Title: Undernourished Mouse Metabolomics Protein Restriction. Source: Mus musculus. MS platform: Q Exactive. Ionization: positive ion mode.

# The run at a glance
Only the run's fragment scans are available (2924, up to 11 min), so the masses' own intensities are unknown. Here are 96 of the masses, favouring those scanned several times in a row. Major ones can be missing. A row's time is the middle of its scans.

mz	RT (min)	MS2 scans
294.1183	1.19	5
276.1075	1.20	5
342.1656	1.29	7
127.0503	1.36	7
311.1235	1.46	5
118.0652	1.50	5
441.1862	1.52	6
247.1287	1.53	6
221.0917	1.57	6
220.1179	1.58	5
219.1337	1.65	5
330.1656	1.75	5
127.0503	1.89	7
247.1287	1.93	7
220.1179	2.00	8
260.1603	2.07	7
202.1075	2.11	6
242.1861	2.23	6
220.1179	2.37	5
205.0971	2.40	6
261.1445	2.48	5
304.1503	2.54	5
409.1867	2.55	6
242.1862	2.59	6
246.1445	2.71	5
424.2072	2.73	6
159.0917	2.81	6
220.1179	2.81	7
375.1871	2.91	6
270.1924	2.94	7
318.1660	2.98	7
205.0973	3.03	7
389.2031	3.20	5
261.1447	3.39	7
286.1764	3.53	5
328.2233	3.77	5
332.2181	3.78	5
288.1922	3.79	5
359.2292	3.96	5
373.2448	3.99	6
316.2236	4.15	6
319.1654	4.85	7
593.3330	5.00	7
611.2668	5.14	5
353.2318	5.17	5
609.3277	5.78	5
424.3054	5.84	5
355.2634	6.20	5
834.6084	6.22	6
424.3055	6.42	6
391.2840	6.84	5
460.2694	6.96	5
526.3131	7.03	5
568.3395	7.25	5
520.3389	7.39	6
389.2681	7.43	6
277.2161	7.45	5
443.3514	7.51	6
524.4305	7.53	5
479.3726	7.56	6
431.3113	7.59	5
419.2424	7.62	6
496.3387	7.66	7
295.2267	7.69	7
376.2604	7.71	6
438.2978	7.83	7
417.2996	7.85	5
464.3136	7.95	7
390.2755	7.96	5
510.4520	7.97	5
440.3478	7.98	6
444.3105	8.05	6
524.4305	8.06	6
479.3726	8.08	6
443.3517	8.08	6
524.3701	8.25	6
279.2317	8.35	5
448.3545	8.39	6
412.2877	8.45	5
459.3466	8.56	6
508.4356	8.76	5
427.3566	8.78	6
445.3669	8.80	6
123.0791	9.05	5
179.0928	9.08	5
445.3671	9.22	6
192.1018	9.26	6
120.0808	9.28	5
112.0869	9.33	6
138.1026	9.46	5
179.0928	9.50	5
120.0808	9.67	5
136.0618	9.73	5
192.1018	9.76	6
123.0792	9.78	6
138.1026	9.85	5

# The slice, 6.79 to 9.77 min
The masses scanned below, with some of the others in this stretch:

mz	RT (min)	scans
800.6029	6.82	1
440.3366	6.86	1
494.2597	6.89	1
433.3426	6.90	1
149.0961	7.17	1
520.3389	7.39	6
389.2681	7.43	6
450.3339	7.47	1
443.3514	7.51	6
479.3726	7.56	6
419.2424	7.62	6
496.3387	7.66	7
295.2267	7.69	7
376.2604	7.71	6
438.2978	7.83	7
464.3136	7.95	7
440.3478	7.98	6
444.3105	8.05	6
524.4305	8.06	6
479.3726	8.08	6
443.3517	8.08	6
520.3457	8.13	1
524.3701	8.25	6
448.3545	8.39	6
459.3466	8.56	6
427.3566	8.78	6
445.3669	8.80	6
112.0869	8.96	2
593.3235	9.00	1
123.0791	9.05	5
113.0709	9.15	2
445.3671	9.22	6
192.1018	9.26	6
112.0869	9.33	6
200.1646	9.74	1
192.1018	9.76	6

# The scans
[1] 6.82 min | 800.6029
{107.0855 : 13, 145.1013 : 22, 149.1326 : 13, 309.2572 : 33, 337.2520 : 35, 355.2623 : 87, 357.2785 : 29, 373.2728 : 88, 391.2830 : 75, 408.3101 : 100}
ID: By mass alone: 149.1326 C11H17+, 145.1013 C11H13+, 107.0855 C8H11+.

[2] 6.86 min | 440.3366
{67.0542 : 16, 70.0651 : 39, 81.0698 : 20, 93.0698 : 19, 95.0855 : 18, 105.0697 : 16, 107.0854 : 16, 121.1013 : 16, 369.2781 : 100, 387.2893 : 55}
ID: The ion is C25H46NO5+. Class: Steroids and steroid derivatives.
Peak assignments: 387.2893 C25H39O3+ | 369.2781 C25H37O2+ | 121.1013 C9H13+ | 107.0854 C8H11+ | 105.0697 C8H9+ | 95.0855 C7H11+ | 93.0698 C7H9+ | 81.0698 C6H9+ | 67.0542 C5H7+

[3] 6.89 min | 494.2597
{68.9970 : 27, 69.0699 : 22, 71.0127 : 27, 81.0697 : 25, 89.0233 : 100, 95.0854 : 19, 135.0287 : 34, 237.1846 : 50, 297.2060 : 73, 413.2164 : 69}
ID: C22H40NO11+; most likely C22H36O11 as [M+NH4]+. No structure assigned. Class: Carboxylic acids and derivatives.
Peak assignments: 413.2164 C21H33O8+ | 297.2060 C17H29O4+ | 237.1846 C15H25O2+ | 135.0287 C4H7O5+ | 95.0854 C7H11+ | 89.0233 C3H5O3+ | 81.0697 C6H9+ | 71.0127 C3H3O2+ | 69.0699 C5H9+ | 68.9970 C3HO2+

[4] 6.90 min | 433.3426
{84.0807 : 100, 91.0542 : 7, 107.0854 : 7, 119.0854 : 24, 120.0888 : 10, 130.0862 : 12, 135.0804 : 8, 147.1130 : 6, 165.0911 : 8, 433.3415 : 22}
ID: C26H45N2O3+; most likely C26H44N2O3 as [M+H]+. No structure assigned.
Peak assignments: 433.3415 C26H45N2O3+ (precursor) | 165.0911 C10H13O2+ | 147.1130 C6H15N2O2+ | 135.0804 C9H11O+ | 130.0862 C6H12NO2+ | 119.0854 C9H11+ | 107.0854 C8H11+ | 91.0542 C7H7+ | 84.0807 C5H10N+

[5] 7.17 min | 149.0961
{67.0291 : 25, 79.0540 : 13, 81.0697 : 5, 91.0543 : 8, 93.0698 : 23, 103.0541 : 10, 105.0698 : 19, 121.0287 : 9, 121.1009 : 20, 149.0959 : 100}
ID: The ion is C10H13O+.
Ranked candidates for C10H12O [M+H]+: Mesitaldehyde, Cc1cc(C)c(C=O)c(C)c1: 0.10 | Cuminaldehyde, CC(C)c1ccc(C=O)cc1: 0.03 | 2,4,5-trimethylbenzaldehyde, Cc1cc(C)c(C=O)cc1C: 0.03 | none of these: 0.84
Peak assignments: 149.0959 C10H13O+ (precursor) | 121.1009 C9H13+ | 105.0698 C8H9+ | 103.0541 C8H7+ | 93.0698 C7H9+ | 91.0543 C7H7+ | 81.0697 C6H9+ | 79.0540 C6H7+

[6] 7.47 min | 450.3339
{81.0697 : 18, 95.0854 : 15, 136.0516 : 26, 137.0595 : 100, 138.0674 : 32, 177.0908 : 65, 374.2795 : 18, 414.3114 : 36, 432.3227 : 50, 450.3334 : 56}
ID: Ion formula probably C23H49NO5P+. Another ion of the same compound would help confirm this.
Peak assignments: 450.3334 C23H49NO5P+ (precursor) | 432.3227 C23H47NO4P+ | 414.3114 C23H45NO3P+ | 177.0908 C11H13O2+ | 137.0595 C8H9O2+ | 95.0854 C7H11+ | 81.0697 C6H9+

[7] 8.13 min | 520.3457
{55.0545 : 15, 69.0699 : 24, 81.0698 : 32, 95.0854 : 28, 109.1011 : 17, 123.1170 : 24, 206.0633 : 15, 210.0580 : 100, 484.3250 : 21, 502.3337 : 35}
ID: Neutral losses: H2O to 502.3337, 2 H2O to 484.3250. Tentative formulas, best first: C30H50NO4S+, score 0.86. Assuming C30H50NO4S+: assigned ions: 502.3337 C30H48NO3S+, 484.3250 C30H46NO2S+, 210.0580 C10H12NO2S+, 206.0633 C11H12NOS+, 123.1170 C9H15+, 109.1011 C8H13+, 95.0854 C7H11+, 81.0698 C6H9+, 69.0699 C5H9+, 55.0545 C4H7+.

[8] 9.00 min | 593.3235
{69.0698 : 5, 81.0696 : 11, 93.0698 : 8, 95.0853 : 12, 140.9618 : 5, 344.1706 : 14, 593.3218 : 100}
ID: C34H50KO6+; most likely C34H50O6 as [M+K]+. No structure assigned. Another ion of the same compound would help confirm this.
Peak assignments: 593.3218 C34H50KO6+ (precursor) | 95.0853 C7H11+ | 93.0698 C7H9+ | 81.0696 C6H9+ | 69.0698 C5H9+

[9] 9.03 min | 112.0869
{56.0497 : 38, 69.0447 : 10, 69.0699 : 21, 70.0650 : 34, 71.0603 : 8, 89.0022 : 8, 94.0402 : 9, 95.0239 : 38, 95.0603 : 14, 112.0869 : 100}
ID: C5H10N3+; most likely C5H9N3 as [M+H]+. No structure assigned.
Peak assignments: 112.0869 C5H10N3+ (precursor) | 95.0603 C5H7N2+ | 71.0603 C3H7N2+ | 70.0650 C4H8N+ | 69.0447 C3H5N2+ | 56.0497 C3H6N+

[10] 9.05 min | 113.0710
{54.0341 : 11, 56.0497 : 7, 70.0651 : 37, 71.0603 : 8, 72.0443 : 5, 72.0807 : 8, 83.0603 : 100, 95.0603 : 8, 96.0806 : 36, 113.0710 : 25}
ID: C5H9N2O+; most likely C5H8N2O as [M+H]+. No structure assigned.
Peak assignments: 113.0710 C5H9N2O+ (precursor) | 95.0603 C5H7N2+ | 83.0603 C4H7N2+ | 72.0443 C3H6NO+ | 71.0603 C3H7N2+ | 70.0651 C4H8N+ | 56.0497 C3H6N+ | 54.0341 C3H4N+

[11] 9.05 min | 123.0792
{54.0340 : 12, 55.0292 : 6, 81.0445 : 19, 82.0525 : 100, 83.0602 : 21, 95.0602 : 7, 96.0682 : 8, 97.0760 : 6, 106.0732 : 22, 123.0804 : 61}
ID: By mass alone: 95.0602 C5H7N2+, 83.0602 C4H7N2+, 81.0445 C4H5N2+, 55.0292 C2H3N2+, 54.0340 C3H4N+.

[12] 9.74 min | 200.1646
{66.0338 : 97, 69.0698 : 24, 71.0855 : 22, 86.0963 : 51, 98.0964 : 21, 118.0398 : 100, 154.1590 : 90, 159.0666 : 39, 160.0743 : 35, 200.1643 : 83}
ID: The ion is C11H22NO2+.
Peak assignments: 200.1643 C11H22NO2+ (precursor) | 154.1590 C10H20N+ | 98.0964 C6H12N+ | 86.0963 C5H12N+ | 71.0855 C5H11+ | 69.0698 C5H9+ | 66.0338 C4H4N+

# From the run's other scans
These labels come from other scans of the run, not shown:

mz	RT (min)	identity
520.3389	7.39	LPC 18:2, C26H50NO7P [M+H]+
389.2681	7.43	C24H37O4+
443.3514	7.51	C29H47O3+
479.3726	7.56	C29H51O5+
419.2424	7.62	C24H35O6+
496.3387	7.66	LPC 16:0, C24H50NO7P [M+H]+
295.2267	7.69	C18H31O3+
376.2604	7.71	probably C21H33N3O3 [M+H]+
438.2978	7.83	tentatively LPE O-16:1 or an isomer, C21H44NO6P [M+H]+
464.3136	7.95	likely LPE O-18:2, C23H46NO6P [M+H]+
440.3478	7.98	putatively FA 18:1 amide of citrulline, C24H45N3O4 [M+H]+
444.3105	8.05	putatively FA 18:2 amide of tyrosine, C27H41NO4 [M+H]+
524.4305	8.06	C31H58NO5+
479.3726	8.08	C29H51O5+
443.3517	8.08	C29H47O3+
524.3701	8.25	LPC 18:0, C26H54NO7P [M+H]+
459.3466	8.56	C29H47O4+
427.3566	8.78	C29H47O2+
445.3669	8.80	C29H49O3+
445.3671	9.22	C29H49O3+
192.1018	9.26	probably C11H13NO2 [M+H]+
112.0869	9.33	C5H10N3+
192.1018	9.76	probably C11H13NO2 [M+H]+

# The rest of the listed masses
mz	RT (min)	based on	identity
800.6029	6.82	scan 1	unknown
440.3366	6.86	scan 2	C25H46NO5+
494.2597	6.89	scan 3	probably C22H36O11 [M+NH4]+
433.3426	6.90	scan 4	probably C26H44N2O3 [M+H]+
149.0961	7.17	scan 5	C10H13O+
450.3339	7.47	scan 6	tentatively C23H49NO5P+
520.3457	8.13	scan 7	unknown
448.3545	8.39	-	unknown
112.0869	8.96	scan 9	probably C5H9N3 [M+H]+
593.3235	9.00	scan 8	probably C34H50O6 [M+K]+
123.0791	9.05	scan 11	unknown
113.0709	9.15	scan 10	probably C5H8N2O [M+H]+
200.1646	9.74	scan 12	C11H22NO2+